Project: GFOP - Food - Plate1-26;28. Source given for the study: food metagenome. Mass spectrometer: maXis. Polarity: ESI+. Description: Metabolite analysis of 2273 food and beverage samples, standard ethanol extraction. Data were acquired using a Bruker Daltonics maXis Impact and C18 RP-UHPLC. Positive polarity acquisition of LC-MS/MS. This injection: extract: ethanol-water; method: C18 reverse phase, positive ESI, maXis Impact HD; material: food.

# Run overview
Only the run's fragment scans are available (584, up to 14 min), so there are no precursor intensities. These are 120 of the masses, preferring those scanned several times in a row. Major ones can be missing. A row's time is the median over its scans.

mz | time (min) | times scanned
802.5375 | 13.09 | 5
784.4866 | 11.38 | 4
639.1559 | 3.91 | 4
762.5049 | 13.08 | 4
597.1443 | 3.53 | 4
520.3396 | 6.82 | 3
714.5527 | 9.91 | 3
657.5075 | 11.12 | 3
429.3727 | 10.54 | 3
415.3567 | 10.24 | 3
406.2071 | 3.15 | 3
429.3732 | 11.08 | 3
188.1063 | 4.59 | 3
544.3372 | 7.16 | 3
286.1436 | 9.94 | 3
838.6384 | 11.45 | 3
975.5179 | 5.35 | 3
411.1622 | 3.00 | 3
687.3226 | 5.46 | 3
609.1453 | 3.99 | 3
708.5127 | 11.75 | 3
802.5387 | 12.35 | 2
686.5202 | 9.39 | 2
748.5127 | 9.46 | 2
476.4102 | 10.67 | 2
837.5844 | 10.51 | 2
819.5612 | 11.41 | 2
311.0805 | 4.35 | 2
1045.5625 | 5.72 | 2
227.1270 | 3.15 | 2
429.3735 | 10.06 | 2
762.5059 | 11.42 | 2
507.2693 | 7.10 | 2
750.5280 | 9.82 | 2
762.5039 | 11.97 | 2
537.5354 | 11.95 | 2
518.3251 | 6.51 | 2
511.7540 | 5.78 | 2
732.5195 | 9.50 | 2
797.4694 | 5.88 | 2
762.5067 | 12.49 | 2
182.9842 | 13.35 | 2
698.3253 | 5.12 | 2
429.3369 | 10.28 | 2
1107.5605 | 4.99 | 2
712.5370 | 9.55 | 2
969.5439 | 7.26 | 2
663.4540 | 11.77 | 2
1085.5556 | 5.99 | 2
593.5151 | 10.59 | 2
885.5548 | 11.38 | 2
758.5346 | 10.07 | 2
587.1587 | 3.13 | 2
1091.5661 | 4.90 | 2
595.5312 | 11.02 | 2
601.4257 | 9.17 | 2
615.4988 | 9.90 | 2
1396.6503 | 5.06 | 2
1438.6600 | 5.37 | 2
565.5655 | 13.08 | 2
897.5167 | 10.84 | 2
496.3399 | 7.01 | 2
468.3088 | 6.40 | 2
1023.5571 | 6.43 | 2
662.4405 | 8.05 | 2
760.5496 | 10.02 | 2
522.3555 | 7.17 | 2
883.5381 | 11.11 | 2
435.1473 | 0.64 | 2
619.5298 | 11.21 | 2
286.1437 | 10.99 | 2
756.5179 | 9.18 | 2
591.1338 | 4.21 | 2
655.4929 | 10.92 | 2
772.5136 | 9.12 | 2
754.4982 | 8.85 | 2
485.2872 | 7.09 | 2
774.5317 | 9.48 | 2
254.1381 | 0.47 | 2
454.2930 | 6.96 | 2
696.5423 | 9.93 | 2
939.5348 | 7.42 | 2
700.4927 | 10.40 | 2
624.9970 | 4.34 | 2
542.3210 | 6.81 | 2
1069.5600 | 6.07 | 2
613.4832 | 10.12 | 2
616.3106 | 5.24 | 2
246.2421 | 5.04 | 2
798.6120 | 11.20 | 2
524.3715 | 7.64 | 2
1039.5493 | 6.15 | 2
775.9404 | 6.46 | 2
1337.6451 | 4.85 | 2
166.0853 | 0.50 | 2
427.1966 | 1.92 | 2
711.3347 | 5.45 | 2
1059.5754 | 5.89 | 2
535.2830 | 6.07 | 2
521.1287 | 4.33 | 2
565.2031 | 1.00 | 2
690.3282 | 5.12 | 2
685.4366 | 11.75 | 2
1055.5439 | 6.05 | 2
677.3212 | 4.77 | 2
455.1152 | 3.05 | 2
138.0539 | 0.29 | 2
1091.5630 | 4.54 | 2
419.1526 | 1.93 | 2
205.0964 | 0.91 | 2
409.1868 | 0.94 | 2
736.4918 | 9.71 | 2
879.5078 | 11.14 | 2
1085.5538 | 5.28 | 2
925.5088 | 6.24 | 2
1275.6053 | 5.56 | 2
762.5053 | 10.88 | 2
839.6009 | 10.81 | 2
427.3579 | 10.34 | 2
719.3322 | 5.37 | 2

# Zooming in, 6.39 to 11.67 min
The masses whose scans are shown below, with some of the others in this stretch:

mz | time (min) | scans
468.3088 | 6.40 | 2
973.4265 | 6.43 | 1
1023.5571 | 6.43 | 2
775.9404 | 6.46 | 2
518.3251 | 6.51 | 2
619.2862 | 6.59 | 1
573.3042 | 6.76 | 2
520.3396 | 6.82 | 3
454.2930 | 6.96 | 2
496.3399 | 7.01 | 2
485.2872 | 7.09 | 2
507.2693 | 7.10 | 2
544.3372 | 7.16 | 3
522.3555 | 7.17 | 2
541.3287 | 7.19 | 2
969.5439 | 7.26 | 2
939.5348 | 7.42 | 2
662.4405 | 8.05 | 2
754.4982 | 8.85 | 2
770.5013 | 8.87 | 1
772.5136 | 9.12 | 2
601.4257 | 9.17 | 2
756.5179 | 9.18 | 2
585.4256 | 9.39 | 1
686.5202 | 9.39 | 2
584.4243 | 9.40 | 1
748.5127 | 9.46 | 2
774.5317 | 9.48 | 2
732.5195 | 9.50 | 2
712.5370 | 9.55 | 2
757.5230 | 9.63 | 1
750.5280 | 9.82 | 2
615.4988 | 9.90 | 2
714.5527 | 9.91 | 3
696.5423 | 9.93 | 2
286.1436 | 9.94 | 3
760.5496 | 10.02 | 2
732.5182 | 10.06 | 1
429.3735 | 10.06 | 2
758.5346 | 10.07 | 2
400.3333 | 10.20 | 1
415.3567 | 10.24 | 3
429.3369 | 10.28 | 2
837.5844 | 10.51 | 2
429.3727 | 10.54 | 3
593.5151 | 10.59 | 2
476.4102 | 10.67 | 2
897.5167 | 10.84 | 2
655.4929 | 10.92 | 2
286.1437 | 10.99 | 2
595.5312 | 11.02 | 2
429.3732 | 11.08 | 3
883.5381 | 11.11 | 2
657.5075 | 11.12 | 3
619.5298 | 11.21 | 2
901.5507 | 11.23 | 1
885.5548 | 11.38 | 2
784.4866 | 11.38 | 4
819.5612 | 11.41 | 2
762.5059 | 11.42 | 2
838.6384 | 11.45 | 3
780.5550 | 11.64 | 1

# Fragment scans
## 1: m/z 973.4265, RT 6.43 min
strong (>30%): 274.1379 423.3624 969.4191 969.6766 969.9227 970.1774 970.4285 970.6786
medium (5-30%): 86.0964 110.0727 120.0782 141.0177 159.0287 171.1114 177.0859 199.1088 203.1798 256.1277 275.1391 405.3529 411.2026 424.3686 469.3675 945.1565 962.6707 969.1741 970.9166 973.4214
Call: By mass alone: 86.0964 C5H12N+. Formula: undetermined. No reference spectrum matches.

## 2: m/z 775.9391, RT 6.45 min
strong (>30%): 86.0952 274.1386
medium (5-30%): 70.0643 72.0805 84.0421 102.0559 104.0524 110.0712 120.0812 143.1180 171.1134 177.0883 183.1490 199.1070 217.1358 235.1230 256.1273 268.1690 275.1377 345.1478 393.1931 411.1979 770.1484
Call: By mass alone: 143.1180 C7H15N2O+, 120.0812 C8H10N+, 86.0952 C5H12N+, 72.0805 C4H10N+, 70.0643 C4H8N+. Possible markers: 86.0952 (leucine or isoleucine immonium). Formula: undetermined. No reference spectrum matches.

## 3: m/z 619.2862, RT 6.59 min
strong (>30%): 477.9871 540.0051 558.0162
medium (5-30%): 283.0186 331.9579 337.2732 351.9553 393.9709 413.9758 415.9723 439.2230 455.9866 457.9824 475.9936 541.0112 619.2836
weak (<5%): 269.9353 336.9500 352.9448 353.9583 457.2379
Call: Ion formula C27H49NaO12P+; adduct and structure open. This scan alone may not settle the call. Some main peaks are unassigned, so the spectrum may be mixed.

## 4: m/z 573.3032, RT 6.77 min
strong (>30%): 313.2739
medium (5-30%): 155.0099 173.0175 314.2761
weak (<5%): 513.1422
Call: Likely the lipid LPI 16:0 (C25H49O12P, [M+H]+). Estimated probability 0.90.
Peak formulas, by exact mass:
  155.0099 C3H8O5P+
  313.2739 C19H37O3+

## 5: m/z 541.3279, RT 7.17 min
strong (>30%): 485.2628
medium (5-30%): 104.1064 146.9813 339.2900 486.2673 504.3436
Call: Best ion formula, uncertain: C29H50O7P+. This ion alone may not settle the call. Estimated probability 0.53.
Peak formulas, by exact mass:
  339.2900 C21H39O3+
  485.2628 C25H42O7P+

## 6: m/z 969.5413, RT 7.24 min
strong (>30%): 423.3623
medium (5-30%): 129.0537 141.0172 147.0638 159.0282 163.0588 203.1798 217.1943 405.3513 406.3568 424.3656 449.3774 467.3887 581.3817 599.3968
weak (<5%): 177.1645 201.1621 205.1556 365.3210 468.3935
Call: Ion C50H81O18+, likely [M+H]+ of C50H80O18; structure open. Estimated probability 0.77.
Peak formulas, by exact mass:
  129.0537 C6H9O3+
  141.0172 C6H5O4+
  147.0638 C6H11O4+
  159.0282 C6H7O5+
  163.0588 C6H11O5+
  201.1621 C15H21+
  203.1798 C15H23+
  217.1943 C16H25+
  365.3210 C27H41+
  405.3513 C30H45+
  423.3623 C30H47O+
  467.3887 C32H51O2+
  599.3968 C29H59O12+

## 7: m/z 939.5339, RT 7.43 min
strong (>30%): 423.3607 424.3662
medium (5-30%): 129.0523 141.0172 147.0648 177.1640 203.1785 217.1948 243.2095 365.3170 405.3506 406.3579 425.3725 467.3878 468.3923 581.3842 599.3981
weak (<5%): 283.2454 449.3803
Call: Best ion formula, uncertain: C49H79O17+. Estimated probability 0.76.
Peak formulas, by exact mass:
  141.0172 C6H5O4+
  147.0648 C6H11O4+
  177.1640 C13H21+
  203.1785 C15H23+
  217.1948 C16H25+
  243.2095 C18H27+
  365.3170 C27H41+
  405.3506 C30H45+
  423.3607 C30H47O+
  449.3803 C25H53O6+
  467.3878 C32H51O2+
  599.3981 C29H59O12+

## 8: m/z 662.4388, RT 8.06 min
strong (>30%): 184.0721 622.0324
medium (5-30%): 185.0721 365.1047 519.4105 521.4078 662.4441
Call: Likely the lipid PS O-28:2 (C34H64NO9P, [M+H]+). Estimated probability 0.70.
Peak formulas, by exact mass:
  184.0721 C5H15NO4P+
  521.4078 C32H58O3P+

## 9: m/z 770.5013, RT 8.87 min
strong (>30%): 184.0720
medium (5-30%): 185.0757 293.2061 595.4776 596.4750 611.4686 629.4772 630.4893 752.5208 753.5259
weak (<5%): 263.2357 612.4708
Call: Best ion formula, uncertain: C41H73NO10P+. This scan alone may not settle the call. Estimated probability 0.66.
Peak formulas, by exact mass:
  184.0720 C5H15NO4P+
  263.2357 C18H31O+
  596.4750 C35H67NO4P+
  612.4708 C35H67NO5P+
  629.4772 C39H65O6+

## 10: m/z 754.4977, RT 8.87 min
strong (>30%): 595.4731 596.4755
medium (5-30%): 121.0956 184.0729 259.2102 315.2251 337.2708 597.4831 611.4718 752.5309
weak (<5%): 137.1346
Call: Ion formula C41H73NO9P+; adduct and structure open.

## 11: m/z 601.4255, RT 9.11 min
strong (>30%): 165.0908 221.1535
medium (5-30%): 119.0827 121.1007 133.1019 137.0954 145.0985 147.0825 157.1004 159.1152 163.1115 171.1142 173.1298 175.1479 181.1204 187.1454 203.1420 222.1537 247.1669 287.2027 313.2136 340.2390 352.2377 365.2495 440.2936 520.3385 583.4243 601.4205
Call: Best ion formula, uncertain: C40H57O4+. Estimated probability 0.79.
Peak formulas, by exact mass:
  121.1007 C9H13+
  137.0954 C9H13O+
  157.1004 C12H13+
  159.1152 C12H15+
  163.1115 C11H15O+
  165.0908 C10H13O2+
  175.1479 C13H19+
  181.1204 C11H17O2+
  203.1420 C14H19O+
  221.1535 C14H21O2+
  247.1669 C16H23O2+
  313.2136 C21H29O2+
  601.4205 C40H57O4+ (precursor)

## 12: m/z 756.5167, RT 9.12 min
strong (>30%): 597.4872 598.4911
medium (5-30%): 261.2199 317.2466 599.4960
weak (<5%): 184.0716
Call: Tentatively the lipid PE 36:4;O (C41H74NO9P, [M+H]+). Estimated probability 0.59.
Peak formulas, by exact mass:
  184.0716 C5H15NO4P+
  261.2199 C18H29O+
  317.2466 C21H33O2+
  597.4872 C39H65O4+

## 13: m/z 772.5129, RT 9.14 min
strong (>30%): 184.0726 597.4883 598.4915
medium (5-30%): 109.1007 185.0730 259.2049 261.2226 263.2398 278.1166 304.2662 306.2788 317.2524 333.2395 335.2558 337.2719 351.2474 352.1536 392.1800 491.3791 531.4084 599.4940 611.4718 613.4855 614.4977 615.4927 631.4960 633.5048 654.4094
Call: Best ion formula, uncertain: C41H75NO10P+. Estimated probability 0.74.
Peak formulas, by exact mass:
  109.1007 C8H13+
  184.0726 C5H15NO4P+
  259.2049 C18H27O+
  278.1166 C18H16NO2+
  306.2788 C20H36NO+
  333.2395 C21H33O3+
  335.2558 C21H35O3+
  337.2719 C21H37O3+
  352.1536 C21H22NO4+
  597.4883 C39H65O4+
  598.4915 C35H69NO4P+
  615.4927 C39H67O5+
  633.5048 C39H69O6+
  654.4094 C35H61NO8P+

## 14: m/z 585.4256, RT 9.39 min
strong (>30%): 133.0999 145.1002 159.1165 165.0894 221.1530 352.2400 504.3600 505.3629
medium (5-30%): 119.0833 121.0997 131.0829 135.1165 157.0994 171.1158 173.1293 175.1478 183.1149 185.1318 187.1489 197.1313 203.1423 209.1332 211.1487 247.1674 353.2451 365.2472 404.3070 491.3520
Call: Best ion formula, uncertain: C40H57O3+. Estimated probability 0.55.
Peak formulas, by exact mass:
  121.0997 C9H13+
  133.0999 C10H13+
  135.1165 C10H15+
  145.1002 C11H13+
  157.0994 C12H13+
  159.1165 C12H15+
  165.0894 C10H13O2+
  171.1158 C13H15+
  175.1478 C13H19+
  183.1149 C14H15+
  185.1318 C14H17+
  197.1313 C15H17+
  203.1423 C14H19O+
  221.1530 C14H21O2+
  247.1674 C16H23O2+
  365.2472 C25H33O2+
  491.3520 C33H47O3+
Possible structures for C40H56O3 [M+H]+ (probability):
  Antheraxanthin, CC(C=CC=C(C)C=CC1=C(C)CC(O)CC1(C)C)=CC=CC=C(C)C=CC=C(C)C=CC12OC1(C)CC(O)CC2(C)C (14%)
  capsanthin, CC(C=CC=C(C)C=CC(=O)C1(C)CC(O)CC1(C)C)=CC=CC=C(C)C=CC=C(C)C=CC1=C(C)CC(O)CC1(C)C (8%)
  Flavoxanthin, CC(C=CC=C(C)C=CC1C(C)=CC(O)CC1(C)C)=CC=CC=C(C)C=CC=C(C)C1C=C2C(C)(C)CC(O)CC2(C)O1 (4%)
  something else (74%)

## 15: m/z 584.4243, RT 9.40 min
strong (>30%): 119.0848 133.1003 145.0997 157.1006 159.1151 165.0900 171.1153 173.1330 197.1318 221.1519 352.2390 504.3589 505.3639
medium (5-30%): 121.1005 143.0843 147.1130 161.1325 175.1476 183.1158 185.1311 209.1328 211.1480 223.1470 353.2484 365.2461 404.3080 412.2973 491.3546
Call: By mass alone: 161.1325 C12H17+, 157.1006 C12H13+, 143.0843 C11H11+, 133.1003 C10H13+, 121.1005 C9H13+, 119.0848 C9H11+. Formula: undetermined. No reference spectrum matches.

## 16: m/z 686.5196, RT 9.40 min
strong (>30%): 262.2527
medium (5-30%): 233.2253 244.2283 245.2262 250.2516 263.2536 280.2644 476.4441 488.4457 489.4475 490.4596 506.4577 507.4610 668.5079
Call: Tentatively the lipid HexCer 32:2;O3 (C38H71NO9, [M+H]+). Estimated probability 0.62.
Peak formulas, by exact mass:
  233.2253 C17H29+
  245.2262 C18H29+
  250.2516 C17H32N+
  262.2527 C18H32N+
  476.4441 C31H58NO2+
  488.4457 C32H58NO2+
  489.4475 C29H61O5+
  490.4596 C32H60NO2+
  506.4577 C32H60NO3+
  668.5079 C38H70NO8+

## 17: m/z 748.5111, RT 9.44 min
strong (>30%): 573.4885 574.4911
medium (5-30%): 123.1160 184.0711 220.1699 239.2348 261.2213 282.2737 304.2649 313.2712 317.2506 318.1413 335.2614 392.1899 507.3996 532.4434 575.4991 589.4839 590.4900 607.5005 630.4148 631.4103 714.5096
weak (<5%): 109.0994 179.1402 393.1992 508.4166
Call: Ion C39H75NO10P+, likely [M+H]+ of C39H74NO10P; structure open. Estimated probability 0.76. Class: Glycerophospholipids.
Peak formulas, by exact mass:
  109.0994 C8H13+
  123.1160 C9H15+
  184.0711 C5H15NO4P+
  220.1699 C14H22NO+
  239.2348 C16H31O+
  261.2213 C18H29O+
  313.2712 C19H37O3+
  393.1992 C18H34O7P+
  507.3996 C31H55O5+
  508.4166 C27H58NO7+
  532.4434 C30H63NO4P+
  573.4885 C37H65O4+
  575.4991 C37H67O4+
  589.4839 C37H65O5+
  607.5005 C34H72O6P+
  631.4103 C37H60O6P+

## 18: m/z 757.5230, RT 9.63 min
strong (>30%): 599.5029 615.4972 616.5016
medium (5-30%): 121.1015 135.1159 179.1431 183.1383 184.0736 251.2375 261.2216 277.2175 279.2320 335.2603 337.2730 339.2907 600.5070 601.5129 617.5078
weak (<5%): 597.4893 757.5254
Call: By mass alone: 135.1159 C10H15+, 121.1015 C9H13+. Formula: undetermined. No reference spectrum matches.

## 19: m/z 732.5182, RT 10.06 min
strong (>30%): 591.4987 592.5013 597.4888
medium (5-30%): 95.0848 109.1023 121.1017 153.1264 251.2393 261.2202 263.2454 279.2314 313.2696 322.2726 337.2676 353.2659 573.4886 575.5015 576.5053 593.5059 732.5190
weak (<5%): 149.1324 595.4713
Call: Ion C39H75NO9P+, likely [M+H]+ of C39H74NO9P; structure open. Estimated probability 0.90. Class: Glycerophospholipids.
Peak formulas, by exact mass:
  95.0848 C7H11+
  121.1017 C9H13+
  149.1324 C11H17+
  153.1264 C10H17O+
  261.2202 C18H29O+
  279.2314 C18H31O2+
  313.2696 C19H37O3+
  322.2726 C20H36NO2+
  353.2659 C21H37O4+
  573.4886 C37H65O4+
  575.5015 C37H67O4+
  591.4987 C37H67O5+
  732.5190 C39H75NO9P+ (precursor)

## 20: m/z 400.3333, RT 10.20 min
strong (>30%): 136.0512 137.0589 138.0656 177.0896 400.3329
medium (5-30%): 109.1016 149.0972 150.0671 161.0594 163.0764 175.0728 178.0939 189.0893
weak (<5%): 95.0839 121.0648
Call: By mass alone: 109.1016 C8H13+. Tentative formulas, best first: C23H47NO2P+ 0.09. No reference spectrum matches.

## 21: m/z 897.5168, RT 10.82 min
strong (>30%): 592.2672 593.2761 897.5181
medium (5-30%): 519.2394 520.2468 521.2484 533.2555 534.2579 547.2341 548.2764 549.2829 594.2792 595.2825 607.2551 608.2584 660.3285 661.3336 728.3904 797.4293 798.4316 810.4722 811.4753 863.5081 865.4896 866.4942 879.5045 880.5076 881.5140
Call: Mass differences fit H2O to 879.5045, CH4O to 865.4896. Formula: undetermined. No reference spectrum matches.

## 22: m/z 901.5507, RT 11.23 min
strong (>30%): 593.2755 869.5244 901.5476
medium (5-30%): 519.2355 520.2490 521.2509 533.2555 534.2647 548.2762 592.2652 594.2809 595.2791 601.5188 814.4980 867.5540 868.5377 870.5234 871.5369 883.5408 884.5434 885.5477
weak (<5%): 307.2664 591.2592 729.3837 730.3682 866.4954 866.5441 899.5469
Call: Mass differences fit CH2O to 871.5369, CH4O to 869.5244, H2S to 867.5540. Formula: undetermined. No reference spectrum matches.

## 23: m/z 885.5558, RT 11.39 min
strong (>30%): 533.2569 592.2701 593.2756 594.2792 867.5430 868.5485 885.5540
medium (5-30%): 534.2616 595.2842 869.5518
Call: Best ion formula, uncertain: C55H73N4O6+. This ion alone may not settle the call. Estimated probability 0.53.
Peak formulas, by exact mass:
  533.2569 C31H37N2O6+
  592.2701 C37H38NO6+
  593.2756 C35H37N4O5+
  867.5430 C55H71N4O5+
  885.5540 C55H73N4O6+ (precursor)

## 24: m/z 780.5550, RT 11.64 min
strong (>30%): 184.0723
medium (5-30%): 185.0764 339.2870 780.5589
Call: PC 36:5, C44H78NO8P, [M+H]+; phosphatidylcholine by its class-specific fragments.
Peak formulas, by exact mass:
  184.0723 C5H15NO4P+
  339.2870 C21H39O3+

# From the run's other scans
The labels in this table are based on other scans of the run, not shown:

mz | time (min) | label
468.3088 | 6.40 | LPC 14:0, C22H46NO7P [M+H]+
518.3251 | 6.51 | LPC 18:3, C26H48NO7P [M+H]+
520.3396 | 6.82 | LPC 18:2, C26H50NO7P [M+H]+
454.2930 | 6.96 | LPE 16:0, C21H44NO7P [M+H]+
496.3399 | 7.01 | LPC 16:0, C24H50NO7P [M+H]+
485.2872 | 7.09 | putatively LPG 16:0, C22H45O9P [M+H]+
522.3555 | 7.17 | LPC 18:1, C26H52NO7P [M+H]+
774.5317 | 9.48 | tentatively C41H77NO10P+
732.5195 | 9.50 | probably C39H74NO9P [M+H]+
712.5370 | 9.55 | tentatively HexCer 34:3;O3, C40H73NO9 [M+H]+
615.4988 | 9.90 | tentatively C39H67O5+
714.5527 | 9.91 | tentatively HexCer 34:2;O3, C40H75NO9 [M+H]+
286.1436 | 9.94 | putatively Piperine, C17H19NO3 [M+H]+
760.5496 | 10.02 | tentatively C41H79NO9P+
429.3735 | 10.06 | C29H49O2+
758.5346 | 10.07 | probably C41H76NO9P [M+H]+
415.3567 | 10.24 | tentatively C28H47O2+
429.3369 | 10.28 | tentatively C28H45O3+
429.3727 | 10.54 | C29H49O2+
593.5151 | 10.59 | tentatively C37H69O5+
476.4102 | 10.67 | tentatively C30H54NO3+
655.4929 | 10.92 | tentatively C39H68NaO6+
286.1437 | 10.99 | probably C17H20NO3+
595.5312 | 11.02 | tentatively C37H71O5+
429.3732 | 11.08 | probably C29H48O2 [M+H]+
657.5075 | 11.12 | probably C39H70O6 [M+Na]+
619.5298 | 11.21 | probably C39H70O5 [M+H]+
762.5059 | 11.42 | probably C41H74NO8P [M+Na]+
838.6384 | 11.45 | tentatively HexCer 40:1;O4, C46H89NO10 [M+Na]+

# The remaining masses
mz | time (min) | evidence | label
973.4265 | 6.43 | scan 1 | not assigned
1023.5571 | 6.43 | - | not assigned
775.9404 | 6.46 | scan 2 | not assigned
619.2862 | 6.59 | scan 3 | probably C27H49NaO12P+ (the spectrum may be mixed)
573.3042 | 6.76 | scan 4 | likely LPI 16:0, C25H49O12P [M+H]+
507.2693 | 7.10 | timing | probably [M+Na]+ of the molecule that gives 485.2872 (putatively LPG 16:0)
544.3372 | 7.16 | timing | probably [M+Na]+ of the molecule that gives 522.3555 (LPC 18:1)
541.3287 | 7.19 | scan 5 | tentatively C29H50O7P+
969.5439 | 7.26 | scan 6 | probably C50H80O18 [M+H]+
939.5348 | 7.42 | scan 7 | tentatively C49H79O17+
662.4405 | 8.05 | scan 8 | likely PS O-28:2, C34H64NO9P [M+H]+
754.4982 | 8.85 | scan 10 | probably C41H73NO9P+
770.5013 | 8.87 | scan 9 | tentatively C41H73NO10P+
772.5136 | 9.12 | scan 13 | tentatively C41H75NO10P+
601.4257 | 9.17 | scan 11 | tentatively C40H57O4+
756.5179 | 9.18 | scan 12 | tentatively PE 36:4;O, C41H74NO9P [M+H]+
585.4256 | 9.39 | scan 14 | tentatively C40H57O3+
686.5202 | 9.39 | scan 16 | tentatively HexCer 32:2;O3, C38H71NO9 [M+H]+
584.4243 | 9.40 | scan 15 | not assigned
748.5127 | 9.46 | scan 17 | probably C39H74NO10P [M+H]+
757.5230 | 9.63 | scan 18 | not assigned
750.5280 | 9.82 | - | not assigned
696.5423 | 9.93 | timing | probably [M+H-H2O]+ of the molecule that gives 714.5527 (tentatively HexCer 34:2;O3)
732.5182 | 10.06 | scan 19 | probably C39H74NO9P [M+H]+
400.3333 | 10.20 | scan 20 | not assigned
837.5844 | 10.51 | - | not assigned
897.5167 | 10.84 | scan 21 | not assigned
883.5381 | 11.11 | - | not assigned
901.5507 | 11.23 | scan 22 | not assigned
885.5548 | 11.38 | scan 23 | tentatively C55H73N4O6+
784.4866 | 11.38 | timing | probably [M+2Na-H]+ of the molecule that gives 762.5059 (C41H74NO8P)
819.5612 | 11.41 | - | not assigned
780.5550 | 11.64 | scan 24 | PC 36:5, C44H78NO8P [M+H]+

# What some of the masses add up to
- At 7.09 min, 2 masses probably come from one molecule, putatively LPG 16:0 (C22H45O9P): 485.2872 [M+H]+ and 507.2693 [M+Na]+.
- At 7.17 min, 2 masses probably come from one molecule, LPC 18:1 (C26H52NO7P): 522.3555 [M+H]+ and 544.3372 [M+Na]+.
- At 9.91 min, 2 masses probably come from one molecule, tentatively HexCer 34:2;O3 (C40H75NO9): 714.5527 [M+H]+ and 696.5423 [M+H-H2O]+.
- At 11.42 min, 2 masses probably come from one molecule, C41H74NO8P: 762.5059 [M+Na]+ and 784.4866 [M+2Na-H]+.